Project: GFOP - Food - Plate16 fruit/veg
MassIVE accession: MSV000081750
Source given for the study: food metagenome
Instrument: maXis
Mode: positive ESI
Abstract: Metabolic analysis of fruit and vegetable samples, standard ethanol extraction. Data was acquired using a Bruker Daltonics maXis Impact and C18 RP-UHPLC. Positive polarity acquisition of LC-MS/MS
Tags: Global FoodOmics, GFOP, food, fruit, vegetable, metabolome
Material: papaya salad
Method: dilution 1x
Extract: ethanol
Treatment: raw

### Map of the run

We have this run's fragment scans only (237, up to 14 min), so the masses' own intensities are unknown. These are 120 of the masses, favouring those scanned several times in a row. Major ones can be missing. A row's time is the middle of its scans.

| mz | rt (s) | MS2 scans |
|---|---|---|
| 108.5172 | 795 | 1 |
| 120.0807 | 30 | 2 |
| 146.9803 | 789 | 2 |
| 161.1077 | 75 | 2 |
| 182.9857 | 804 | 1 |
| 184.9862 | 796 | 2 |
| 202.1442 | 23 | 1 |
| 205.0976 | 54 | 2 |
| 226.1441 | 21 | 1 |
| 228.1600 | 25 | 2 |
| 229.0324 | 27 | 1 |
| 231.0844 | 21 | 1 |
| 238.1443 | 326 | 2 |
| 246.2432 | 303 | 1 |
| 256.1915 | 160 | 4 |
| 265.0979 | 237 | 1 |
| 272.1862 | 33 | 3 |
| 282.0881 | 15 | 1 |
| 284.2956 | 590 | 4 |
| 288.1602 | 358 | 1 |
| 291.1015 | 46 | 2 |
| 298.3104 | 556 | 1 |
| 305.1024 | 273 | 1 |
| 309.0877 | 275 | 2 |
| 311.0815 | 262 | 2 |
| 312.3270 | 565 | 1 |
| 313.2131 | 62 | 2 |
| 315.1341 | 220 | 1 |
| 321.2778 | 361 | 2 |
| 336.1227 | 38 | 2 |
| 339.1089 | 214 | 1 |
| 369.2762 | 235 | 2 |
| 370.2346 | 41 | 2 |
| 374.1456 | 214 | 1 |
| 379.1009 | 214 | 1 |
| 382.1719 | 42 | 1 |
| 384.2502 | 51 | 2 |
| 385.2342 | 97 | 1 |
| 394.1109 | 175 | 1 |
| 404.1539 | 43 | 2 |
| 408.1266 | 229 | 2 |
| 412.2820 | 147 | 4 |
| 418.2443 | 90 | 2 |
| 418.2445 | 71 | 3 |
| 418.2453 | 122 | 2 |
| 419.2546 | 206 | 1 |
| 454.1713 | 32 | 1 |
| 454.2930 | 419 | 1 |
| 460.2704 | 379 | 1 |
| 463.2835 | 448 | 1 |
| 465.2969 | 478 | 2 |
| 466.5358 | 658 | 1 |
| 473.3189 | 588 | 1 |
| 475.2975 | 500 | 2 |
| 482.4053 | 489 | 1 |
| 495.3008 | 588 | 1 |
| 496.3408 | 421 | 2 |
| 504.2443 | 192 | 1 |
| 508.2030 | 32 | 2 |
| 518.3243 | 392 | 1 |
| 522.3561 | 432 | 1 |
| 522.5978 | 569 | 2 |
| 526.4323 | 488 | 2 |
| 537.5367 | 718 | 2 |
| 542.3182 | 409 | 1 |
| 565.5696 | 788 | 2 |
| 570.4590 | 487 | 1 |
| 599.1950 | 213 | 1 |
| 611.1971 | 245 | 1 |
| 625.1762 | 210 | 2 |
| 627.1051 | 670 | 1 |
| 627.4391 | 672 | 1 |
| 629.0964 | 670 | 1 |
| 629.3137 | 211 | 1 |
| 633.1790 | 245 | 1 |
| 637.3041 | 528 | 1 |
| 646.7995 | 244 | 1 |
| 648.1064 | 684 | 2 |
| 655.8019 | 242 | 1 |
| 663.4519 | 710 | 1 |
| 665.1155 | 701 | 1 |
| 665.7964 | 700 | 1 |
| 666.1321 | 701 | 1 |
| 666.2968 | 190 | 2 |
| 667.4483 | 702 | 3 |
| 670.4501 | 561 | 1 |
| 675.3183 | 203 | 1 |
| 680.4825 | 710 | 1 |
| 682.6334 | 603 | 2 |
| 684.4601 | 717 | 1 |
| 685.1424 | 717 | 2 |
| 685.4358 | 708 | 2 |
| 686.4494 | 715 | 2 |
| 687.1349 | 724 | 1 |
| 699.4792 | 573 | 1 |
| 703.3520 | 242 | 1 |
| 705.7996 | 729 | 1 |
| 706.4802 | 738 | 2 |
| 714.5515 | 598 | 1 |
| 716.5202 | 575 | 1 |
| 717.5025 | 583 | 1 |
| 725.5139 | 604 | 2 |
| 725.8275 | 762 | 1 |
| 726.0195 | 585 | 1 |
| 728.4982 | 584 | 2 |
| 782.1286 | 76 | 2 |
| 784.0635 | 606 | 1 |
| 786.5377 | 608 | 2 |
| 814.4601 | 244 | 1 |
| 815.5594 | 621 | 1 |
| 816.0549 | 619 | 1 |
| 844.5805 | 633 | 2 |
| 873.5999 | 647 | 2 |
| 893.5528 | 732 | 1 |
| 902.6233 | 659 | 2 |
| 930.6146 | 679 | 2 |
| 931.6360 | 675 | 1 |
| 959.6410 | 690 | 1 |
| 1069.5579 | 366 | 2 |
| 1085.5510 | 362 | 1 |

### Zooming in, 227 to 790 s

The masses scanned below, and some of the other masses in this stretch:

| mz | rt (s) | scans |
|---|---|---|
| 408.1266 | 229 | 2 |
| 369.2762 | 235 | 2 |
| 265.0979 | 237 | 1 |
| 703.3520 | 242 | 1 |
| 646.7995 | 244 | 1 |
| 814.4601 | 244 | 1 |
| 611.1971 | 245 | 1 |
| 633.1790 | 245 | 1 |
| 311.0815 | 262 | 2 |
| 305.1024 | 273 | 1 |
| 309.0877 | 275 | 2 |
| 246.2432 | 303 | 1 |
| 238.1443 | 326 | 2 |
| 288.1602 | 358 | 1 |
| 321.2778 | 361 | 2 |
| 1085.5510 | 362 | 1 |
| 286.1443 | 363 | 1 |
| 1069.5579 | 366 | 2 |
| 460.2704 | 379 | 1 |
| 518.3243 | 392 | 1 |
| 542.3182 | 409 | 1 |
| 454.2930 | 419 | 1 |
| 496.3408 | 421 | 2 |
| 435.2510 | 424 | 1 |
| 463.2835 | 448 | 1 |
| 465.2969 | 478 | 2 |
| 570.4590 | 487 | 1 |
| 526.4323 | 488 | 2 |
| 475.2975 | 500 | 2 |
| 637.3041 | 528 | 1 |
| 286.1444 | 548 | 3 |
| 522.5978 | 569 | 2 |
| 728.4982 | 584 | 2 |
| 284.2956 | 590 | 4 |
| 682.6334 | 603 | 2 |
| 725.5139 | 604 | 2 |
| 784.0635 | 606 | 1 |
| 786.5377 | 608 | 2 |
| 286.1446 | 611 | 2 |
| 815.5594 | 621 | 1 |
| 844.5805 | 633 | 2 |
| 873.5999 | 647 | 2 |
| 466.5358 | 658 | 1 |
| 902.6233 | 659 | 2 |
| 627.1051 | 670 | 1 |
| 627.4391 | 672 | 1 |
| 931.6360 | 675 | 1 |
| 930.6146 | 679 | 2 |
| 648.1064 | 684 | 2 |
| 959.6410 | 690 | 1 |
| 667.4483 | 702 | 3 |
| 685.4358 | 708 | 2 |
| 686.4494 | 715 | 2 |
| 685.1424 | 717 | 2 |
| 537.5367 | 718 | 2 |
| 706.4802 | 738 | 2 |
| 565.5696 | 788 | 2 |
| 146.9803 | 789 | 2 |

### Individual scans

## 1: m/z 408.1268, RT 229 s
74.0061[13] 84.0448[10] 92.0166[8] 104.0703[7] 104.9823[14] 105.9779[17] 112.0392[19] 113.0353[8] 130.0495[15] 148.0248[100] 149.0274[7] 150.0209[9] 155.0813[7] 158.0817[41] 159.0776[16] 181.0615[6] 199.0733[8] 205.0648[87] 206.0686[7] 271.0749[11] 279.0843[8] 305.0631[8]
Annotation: Fragments with one fitting formula: 158.0817 C7H12NO3+, 130.0495 C5H8NO3+, 112.0392 C5H6NO2+, 104.0703 C4H10NO2+, 84.0448 C4H6NO+. Ranked ion formulas (unconfirmed): C15H26N3O6S2+, score 0.19.

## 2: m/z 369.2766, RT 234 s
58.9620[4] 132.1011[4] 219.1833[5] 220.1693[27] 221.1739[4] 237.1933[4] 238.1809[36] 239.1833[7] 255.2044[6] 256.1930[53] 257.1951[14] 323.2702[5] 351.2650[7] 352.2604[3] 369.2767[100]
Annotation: Losses from the precursor: H2O to 351.2650. Ranked ion formulas (unconfirmed): C20H37N2O4+, score 0.78. If right, neutral C20H36N2O4, [M+H]+. Under C20H37N2O4+: assigned product ions: 351.2650 C20H35N2O3+, 323.2702 C19H35N2O2+, 238.1809 C14H24NO2+, 220.1693 C14H22NO+, 132.1011 C6H14NO2+.

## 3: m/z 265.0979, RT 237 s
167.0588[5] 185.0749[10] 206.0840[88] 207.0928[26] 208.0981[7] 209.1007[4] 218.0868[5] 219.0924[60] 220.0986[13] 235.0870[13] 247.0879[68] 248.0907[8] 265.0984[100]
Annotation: Likely Perlolyrine, OCc1ccc(-c2nccc3c2[nH]c2ccccc23)o1 (C16H12N2O2, [M+H]+). (p = 0.74).
Annotated peaks:
206.0840: C14H10N2+•
207.0928: C14H11N2+ (C2H2O2 lost)
219.0924: C15H11N2+ (CH2O2 lost)
235.0870: C15H11N2O+ (CH2O lost)
247.0879: C16H11N2O+ (H2O lost)
265.0984: C16H13N2O2+ (precursor)
Chance of each structure for C16H12N2O2 [M+H]+:
Perlolyrine, OCc1ccc(-c2nccc3c2[nH]c2ccccc23)o1 (0.74)
none of these (0.26)

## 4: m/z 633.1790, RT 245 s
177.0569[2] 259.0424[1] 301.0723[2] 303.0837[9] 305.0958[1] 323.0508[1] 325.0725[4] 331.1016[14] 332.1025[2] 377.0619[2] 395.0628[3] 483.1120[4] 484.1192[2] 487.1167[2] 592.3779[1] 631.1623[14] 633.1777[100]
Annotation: [M+Na]+ of C28H34O15; probably Hesperidin, COc1ccc(C2CC(=O)c3c(O)cc(OC4OC(COC5OC(C)C(O)C(O)C5O)C(O)C(O)C4O)cc3O2)cc1O or a near isomer. (p = 0.79). Likely class: Flavonoids.
Annotated peaks:
259.0424: C8H12NaO8+
301.0723: C16H13O6+
303.0837: C14H16NaO6+
305.0958: C23H13O+
377.0619: C19H14NaO7+
395.0628: C17H15O11+
633.1777: C28H34NaO15+ (precursor)
Chance of each structure for C28H34O15 [M+Na]+:
Hesperidin, COc1ccc(C2CC(=O)c3c(O)cc(OC4OC(COC5OC(C)C(O)C(O)C5O)C(O)C(O)C4O)cc3O2)cc1O (0.06)
COc1cc(C2CC(=O)c3c(O)cc(OC4OC(CO)C(O)C(O)C4OC4OC(C)C(O)C(O)C4O)cc3O2)ccc1O (0.04)
Neohesperidin, COc1ccc(C2CC(=O)c3c(O)cc(OC4OC(CO)C(O)C(O)C4OC4OC(C)C(O)C(O)C4O)cc3O2)cc1O (0.04)
none of these (0.86)

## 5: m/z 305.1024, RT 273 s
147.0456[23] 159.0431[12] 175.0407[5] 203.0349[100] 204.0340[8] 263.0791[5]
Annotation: Level 2: Oxypeucedanin | C16H16O6 | [M+H]+ | c1(OCC(O)C(C)(C)O)c2ccoc2cc2oc(=O)ccc12. (Coumarins and derivatives).
Annotated peaks:
203.0349: C11H7O4+

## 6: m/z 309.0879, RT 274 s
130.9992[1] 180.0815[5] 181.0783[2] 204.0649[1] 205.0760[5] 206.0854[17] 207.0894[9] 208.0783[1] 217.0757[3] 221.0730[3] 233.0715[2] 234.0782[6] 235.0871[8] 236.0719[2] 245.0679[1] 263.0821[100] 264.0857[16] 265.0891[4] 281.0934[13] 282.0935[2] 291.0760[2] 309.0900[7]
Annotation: Likely Flazin, O=C(O)c1cc2c([nH]c3ccccc32)c(-c2ccc(CO)o2)n1 (C17H12N2O4, [M+H]+). (p = 0.81). Likely class: Harmala alkaloids.
Annotated peaks:
180.0815: C13H10N+
205.0760: C14H9N2+
235.0871: C15H11N2O+ (C2H2O3 lost)
263.0821: C16H11N2O2+ (CH2O2 lost)
281.0934: C16H13N2O3+ (CO lost)
309.0900: C17H13N2O4+ (precursor)
Chance of each structure for C17H12N2O4 [M+H]+:
Flazin, O=C(O)c1cc2c([nH]c3ccccc32)c(-c2ccc(CO)o2)n1 (0.81)
none of these (0.19)

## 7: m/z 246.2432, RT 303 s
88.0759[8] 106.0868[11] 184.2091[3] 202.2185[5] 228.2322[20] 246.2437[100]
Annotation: Ion formula C14H32NO2+; adduct and structure open. (p = 1.00).
Annotated peaks:
228.2322: C14H30NO+ (H2O lost)
246.2437: C14H32NO2+ (precursor)

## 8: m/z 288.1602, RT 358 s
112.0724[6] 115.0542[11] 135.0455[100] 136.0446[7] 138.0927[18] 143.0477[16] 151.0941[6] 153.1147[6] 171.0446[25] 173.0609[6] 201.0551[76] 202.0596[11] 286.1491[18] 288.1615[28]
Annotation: Ion formula C17H22NO3+; adduct and structure open. A better scan would help confirm this.

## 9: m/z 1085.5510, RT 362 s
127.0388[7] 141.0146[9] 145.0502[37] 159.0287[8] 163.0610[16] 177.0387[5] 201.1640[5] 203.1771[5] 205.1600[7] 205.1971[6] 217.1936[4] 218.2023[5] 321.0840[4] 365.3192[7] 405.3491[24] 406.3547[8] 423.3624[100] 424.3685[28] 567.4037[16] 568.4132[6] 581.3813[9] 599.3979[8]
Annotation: Tentatively CC1=C(O)C(=O)CC(OC2CC(C)(C)CC3C4=CCC5C6(C)CCC(OC7OC(C(=O)O)C(O)C(O)C7OC7OC(CO)C(O)C(O)C7OC7OC(CO)C(O)C(O)C7O)C(C)(CO)C6CCC5(C)C4(C)CCC23C)O1 or a related isomer (C54H84O22, [M+H]+). (p = 0.70). Likely class: Prenol lipids.
Annotated peaks:
127.0388: C6H7O3+
145.0502: C6H9O4+
159.0287: C6H7O5+
163.0610: C6H11O5+
177.0387: C6H9O6+
201.1640: C15H21+
365.3192: C27H41+
423.3624: C30H47O+
599.3979: C29H59O12+

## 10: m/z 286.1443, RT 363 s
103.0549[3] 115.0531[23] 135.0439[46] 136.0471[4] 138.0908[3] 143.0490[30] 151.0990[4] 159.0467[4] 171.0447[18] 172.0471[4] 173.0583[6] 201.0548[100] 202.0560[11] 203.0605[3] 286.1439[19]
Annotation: [M+H]+, C17H19NO3, O=C(C=CC=Cc1ccc2c(c1)OCO2)N1CCCCC1, Piperine [level 2]. Belongs to Alkaloids and derivatives.
Annotated peaks:
135.0439: C8H7O2+
143.0490: C10H7O+
171.0447: C11H7O2+
201.0548: C12H9O3+ (C5H11N lost)
286.1439: C17H20NO3+ (precursor)

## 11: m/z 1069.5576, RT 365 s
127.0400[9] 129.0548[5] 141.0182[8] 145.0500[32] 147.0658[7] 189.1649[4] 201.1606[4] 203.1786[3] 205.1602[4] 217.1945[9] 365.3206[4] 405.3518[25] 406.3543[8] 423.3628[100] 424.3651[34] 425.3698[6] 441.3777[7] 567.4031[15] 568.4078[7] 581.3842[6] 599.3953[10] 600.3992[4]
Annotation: [M+H]+ of C54H84O21; probably Soyasaponin bg, CC1=C(O)C(=O)CC(OC2CC(C)(C)CC3C4=CCC5C6(C)CCC(OC7OC(C(=O)O)C(O)C(O)C7OC7OC(CO)C(O)C(O)C7OC7OC(C)C(O)C(O)C7O)C(C)(CO)C6CCC5(C)C4(C)CCC23C)O1 or a near isomer. (p = 0.72).
Annotated peaks:
129.0548: C6H9O3+
141.0182: C6H5O4+
145.0500: C6H9O4+
147.0658: C6H11O4+
217.1945: C16H25+
365.3206: C27H41+
405.3518: C30H45+
423.3628: C30H47O+
599.3953: C36H55O7+

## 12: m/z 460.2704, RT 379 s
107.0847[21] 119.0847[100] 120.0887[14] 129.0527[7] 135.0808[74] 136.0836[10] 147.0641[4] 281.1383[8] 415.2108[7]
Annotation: Ion formula probably C26H38NO6+. A better scan would help confirm this. (p = 0.70).
Annotated peaks:
107.0847: C8H11+
119.0847: C9H11+
135.0808: C9H11O+
281.1383: C15H21O5+
415.2108: C24H31O6+ (C2H7N lost)

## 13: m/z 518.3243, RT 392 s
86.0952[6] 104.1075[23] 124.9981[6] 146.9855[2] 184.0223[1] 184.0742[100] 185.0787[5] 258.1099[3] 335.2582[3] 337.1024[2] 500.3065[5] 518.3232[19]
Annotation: lysophosphatidylcholine; LPC 18:3; C26H48NO7P; [M+H]+.
Annotated peaks:
104.1075: C5H14NO+
184.0742: C5H15NO4P+
518.3232: C26H49NO7P+ (precursor)

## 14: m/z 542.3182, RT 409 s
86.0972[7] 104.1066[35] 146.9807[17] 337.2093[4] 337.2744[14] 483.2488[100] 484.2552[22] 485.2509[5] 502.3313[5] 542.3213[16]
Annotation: Fragments with one fitting formula: 104.1066 C5H14NO+, 86.0972 C5H12N+. Commonly read as 104.1066 (choline), though other structures fit.

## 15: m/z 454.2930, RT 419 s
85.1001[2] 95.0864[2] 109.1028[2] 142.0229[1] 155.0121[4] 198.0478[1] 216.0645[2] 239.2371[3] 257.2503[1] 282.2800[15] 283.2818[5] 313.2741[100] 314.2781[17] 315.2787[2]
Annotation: [M+H]+ of LPE 16:0, C21H44NO7P (rule-based lipid annotation).
Annotated peaks:
282.2800: C18H36NO+
313.2741: C19H37O3+

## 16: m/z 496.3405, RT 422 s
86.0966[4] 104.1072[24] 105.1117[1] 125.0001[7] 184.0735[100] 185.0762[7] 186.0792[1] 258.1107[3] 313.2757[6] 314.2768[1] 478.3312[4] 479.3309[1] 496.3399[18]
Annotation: [M+H]+ of LPC 16:0, C24H50NO7P (rule-based lipid annotation).
Annotated peaks:
104.1072: C5H14NO+
125.0001: C2H6O4P+
184.0735: C5H15NO4P+
478.3312: C24H49NO6P+ (H2O lost)
496.3399: C24H51NO7P+ (precursor)

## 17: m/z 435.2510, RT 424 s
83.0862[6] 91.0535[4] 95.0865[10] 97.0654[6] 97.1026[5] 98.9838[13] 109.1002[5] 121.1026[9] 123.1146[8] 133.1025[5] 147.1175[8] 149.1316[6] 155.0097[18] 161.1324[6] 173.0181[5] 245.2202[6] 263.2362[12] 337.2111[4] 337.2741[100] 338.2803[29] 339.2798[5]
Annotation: A weak lead: LPA 18:2, C21H39O7P, [M+H]+. (p = 0.57).
Annotated peaks:
83.0862: C6H11+
91.0535: C7H7+
95.0865: C7H11+
97.0654: C6H9O+
98.9838: H4O4P+
147.1175: C11H15+
149.1316: C11H17+
155.0097: C3H8O5P+
161.1324: C12H17+
263.2362: C18H31O+
337.2741: C21H37O3+ (H3PO4 lost)

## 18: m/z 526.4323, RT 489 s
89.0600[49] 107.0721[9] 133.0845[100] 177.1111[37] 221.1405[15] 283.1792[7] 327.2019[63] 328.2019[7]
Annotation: Ion formula C27H60NO8+; adduct and structure open. A better scan would help confirm this.

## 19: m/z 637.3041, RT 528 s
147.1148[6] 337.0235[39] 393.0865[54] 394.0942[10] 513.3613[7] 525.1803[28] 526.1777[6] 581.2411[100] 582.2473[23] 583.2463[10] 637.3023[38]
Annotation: Ion formula probably C33H51O8P2+. (p = 0.58).
Annotated peaks:
337.0235: C11H15O8P2+
393.0865: C15H23O8P2+
525.1803: C25H35O8P2+
581.2411: C29H43O8P2+ (C4H8 lost)
637.3023: C33H51O8P2+ (precursor)
Chance of each structure for C33H50O8P2 [M+H]+:
CC(C)(C)c1ccc(OP2(=O)OCC3(CO2)COP(=O)(Oc2ccc(C(C)(C)C)cc2C(C)(C)C)OC3)c(C(C)(C)C)c1 (0.47)
none of these (0.53)

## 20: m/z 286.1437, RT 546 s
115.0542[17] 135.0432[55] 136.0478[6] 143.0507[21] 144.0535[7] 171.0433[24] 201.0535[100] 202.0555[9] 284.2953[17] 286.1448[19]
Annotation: Ion formula probably C17H20NO3+. This spectrum alone may not be enough to confirm it.

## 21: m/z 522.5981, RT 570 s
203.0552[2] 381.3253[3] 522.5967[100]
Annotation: Ion formula C36H76N+; adduct and structure open. A better scan would help confirm this.

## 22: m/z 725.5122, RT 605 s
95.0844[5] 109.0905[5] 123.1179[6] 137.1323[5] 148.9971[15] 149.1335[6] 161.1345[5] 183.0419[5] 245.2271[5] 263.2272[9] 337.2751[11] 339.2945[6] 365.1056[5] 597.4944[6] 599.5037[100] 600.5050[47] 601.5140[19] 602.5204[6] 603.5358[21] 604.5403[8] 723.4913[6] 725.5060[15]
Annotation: Likely formula C41H73O8P ([M+H]+, ion C41H74O8P+). (p = 0.94).
Annotated peaks:
137.1323: C10H17+
149.1335: C11H17+
183.0419: C5H12O5P+
245.2271: C18H29+
337.2751: C21H37O3+
599.5037: C39H67O4+
603.5358: C39H71O4+
725.5060: C41H74O8P+ (precursor)

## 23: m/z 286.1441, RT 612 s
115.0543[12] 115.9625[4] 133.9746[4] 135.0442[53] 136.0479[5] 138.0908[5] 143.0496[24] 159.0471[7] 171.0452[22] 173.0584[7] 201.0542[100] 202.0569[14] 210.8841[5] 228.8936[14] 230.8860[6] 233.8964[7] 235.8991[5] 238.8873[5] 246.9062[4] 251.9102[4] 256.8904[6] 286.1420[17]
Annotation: Ion formula C17H20NO3+; adduct and structure open. (p = 0.98). Likely class: Benzodioxoles. A better scan would help confirm this.
Annotated peaks:
115.0543: C9H7+
135.0442: C8H7O2+
138.0908: C8H12NO+
143.0496: C10H7O+
201.0542: C12H9O3+ (C5H11N lost)
286.1420: C17H20NO3+ (precursor)

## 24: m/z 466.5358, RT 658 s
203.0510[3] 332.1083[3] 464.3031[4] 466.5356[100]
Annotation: Ion formula probably C32H68N+.

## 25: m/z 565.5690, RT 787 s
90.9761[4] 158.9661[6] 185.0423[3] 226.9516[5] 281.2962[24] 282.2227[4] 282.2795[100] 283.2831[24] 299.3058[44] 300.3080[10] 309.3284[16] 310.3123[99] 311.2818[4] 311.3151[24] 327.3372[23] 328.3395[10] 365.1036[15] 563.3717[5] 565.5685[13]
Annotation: Ion formula probably C36H73N2O2+. A better scan would help confirm this.

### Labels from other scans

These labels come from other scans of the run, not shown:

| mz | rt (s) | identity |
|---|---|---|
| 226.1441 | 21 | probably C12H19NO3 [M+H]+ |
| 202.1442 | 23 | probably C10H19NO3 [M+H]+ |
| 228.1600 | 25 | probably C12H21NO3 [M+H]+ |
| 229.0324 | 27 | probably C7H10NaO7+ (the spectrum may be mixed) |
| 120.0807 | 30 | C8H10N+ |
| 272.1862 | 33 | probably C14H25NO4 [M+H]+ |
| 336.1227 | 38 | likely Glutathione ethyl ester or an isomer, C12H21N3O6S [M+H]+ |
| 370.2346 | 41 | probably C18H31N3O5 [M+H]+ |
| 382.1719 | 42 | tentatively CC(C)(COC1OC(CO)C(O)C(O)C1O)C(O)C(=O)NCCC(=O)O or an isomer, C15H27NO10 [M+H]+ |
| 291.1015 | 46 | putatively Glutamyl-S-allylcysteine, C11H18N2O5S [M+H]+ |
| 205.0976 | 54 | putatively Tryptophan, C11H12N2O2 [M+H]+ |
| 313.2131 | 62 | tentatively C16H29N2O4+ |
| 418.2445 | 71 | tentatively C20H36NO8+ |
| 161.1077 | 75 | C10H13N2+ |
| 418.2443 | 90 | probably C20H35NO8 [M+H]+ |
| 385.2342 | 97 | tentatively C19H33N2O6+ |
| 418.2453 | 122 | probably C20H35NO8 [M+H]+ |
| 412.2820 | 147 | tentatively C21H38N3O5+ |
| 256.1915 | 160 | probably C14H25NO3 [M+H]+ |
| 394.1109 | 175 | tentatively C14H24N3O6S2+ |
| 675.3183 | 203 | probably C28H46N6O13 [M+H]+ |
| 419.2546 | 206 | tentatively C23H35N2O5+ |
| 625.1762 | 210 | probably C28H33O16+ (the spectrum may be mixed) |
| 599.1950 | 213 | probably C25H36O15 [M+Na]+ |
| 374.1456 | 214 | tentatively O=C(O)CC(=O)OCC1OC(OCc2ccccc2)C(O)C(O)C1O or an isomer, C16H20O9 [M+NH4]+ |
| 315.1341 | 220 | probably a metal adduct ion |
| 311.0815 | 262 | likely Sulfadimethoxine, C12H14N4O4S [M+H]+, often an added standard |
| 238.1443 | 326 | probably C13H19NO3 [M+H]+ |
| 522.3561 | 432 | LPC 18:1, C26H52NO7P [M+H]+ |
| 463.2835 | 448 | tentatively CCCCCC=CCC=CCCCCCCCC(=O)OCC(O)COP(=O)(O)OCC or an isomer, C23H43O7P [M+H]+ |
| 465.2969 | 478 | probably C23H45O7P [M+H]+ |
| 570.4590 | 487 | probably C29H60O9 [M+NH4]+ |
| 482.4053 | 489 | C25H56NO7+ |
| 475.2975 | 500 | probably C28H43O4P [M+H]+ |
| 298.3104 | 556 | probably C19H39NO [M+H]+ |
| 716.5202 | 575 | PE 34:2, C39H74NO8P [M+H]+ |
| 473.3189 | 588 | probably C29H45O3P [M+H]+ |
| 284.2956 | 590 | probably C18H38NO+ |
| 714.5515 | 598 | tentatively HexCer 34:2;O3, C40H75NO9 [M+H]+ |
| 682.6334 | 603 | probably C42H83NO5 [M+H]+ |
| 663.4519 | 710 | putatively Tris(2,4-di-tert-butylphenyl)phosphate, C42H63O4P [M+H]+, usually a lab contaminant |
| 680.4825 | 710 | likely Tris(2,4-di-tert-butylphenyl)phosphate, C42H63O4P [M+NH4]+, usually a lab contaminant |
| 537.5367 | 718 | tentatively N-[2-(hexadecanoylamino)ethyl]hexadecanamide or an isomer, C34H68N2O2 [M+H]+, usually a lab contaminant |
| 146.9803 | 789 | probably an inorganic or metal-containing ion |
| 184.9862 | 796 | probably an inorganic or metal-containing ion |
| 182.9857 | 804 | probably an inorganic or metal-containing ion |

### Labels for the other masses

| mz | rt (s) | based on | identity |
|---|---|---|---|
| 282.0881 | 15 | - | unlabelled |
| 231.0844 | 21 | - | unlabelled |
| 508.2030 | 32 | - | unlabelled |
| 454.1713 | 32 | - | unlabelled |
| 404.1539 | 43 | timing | probably [M+Na]+ of the molecule that gives 382.1719 (C15H27NO10) |
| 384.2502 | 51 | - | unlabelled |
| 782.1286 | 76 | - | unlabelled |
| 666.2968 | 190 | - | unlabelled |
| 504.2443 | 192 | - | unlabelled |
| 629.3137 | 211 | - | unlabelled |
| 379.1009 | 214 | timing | probably [M+Na]+ of the molecule that gives 374.1456 (tentatively O=C(O)CC(=O)OCC1OC(OCc2ccccc2)C(O)C(O)C1O or an isomer) |
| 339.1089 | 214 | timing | probably [M+H-H2O]+ of the molecule that gives 374.1456 (tentatively O=C(O)CC(=O)OCC1OC(OCc2ccccc2)C(O)C(O)C1O or an isomer) |
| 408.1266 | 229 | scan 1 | unlabelled |
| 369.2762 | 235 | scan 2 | unlabelled |
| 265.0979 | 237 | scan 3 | likely Perlolyrine, C16H12N2O2 [M+H]+ |
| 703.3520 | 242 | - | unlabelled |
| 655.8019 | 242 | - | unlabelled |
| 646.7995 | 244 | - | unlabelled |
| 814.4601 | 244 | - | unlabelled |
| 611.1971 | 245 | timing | probably [M+H]+ of the molecule that gives 633.1790 (likely Hesperidin or an isomer) |
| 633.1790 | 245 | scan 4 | likely Hesperidin or an isomer, C28H34O15 [M+Na]+ |
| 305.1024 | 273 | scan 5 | putatively Oxypeucedanin, C16H16O6 [M+H]+ |
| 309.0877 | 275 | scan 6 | likely Flazin, C17H12N2O4 [M+H]+ |
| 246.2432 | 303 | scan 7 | C14H32NO2+ |
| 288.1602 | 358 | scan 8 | probably C17H22NO3+ |
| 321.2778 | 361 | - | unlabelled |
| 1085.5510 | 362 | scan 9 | tentatively CC1=C(O)C(=O)CC(OC2CC(C)(C)CC3C4=CCC5C6(C)CCC(OC7OC(C(=O)O)C(O)C(O)C7OC7OC(CO)C(O)C(O)C7OC7OC(CO)C(O)C(O)C7O)C(C)(CO)C6CCC5(C)C4(C)CCC23C)O1 or an isomer, C54H84O22 [M+H]+ |
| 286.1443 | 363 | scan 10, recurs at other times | putatively Piperine, C17H19NO3 [M+H]+ (perhaps background, or a peak's tail) |
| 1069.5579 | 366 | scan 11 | likely Soyasaponin bg or an isomer, C54H84O21 [M+H]+ |
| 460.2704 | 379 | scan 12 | tentatively C26H38NO6+ |
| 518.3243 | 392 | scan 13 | LPC 18:3, C26H48NO7P [M+H]+ |
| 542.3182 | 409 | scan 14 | unlabelled |
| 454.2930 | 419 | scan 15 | LPE 16:0, C21H44NO7P [M+H]+ |
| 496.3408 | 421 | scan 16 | LPC 16:0, C24H50NO7P [M+H]+ |
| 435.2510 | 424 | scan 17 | tentatively LPA 18:2, C21H39O7P [M+H]+ |
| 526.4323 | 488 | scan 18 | probably C27H60NO8+ |
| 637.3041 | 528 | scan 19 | tentatively C33H51O8P2+ |
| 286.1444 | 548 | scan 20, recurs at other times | tentatively C17H20NO3+ (perhaps background, or a peak's tail) |
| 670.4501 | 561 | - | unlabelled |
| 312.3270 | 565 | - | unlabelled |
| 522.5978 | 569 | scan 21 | probably C36H76N+ |
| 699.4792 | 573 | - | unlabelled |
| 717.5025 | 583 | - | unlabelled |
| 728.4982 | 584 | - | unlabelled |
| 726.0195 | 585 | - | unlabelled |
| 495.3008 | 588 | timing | probably [M+Na]+ of the molecule that gives 473.3189 (C29H45O3P) |
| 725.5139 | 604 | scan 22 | probably C41H73O8P [M+H]+ |
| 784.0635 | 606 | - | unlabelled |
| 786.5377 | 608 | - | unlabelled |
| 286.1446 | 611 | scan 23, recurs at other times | probably C17H20NO3+ (perhaps background, or a peak's tail) |
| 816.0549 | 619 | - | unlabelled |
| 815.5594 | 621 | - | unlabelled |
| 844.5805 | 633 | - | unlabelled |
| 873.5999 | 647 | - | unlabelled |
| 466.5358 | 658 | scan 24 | tentatively C32H68N+ |
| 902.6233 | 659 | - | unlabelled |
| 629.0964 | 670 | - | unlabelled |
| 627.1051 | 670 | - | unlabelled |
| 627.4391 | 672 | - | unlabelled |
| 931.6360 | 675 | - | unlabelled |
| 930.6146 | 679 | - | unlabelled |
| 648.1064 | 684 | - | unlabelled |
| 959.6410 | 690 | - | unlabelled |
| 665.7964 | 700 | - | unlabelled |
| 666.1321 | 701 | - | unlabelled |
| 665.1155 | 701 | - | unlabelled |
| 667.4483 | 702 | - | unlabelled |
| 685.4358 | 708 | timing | probably [M+Na]+ of the molecule that gives 663.4519 (putatively Tris(2,4-di-tert-butylphenyl)phosphate), usually a lab contaminant |
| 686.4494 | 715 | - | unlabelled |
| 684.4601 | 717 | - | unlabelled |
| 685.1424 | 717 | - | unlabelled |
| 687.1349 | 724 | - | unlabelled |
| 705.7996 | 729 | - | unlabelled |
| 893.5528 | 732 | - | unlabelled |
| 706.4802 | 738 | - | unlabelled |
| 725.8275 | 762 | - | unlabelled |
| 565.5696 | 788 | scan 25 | tentatively C36H73N2O2+ |
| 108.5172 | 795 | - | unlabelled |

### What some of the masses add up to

- At 42 s, 2 masses probably come from one molecule, tentatively CC(C)(COC1OC(CO)C(O)C(O)C1O)C(O)C(=O)NCCC(=O)O or an isomer (C15H27NO10): 382.1719 [M+H]+ and 404.1539 [M+Na]+.
- At 214 s, 3 masses probably come from one molecule, tentatively O=C(O)CC(=O)OCC1OC(OCc2ccccc2)C(O)C(O)C1O or an isomer (C16H20O9): 374.1456 [M+NH4]+, 379.1009 [M+Na]+ and 339.1089 [M+H-H2O]+.
- At 245 s, 2 masses probably come from one molecule, likely Hesperidin or an isomer (C28H34O15): 633.1790 [M+Na]+ and 611.1971 [M+H]+.
- At 588 s, 2 masses probably come from one molecule, C29H45O3P: 473.3189 [M+H]+ and 495.3008 [M+Na]+.
- At 710 s, 2 masses probably come from one molecule, putatively Tris(2,4-di-tert-butylphenyl)phosphate (C42H63O4P), usually a lab contaminant: 663.4519 [M+H]+ and 685.4358 [M+Na]+.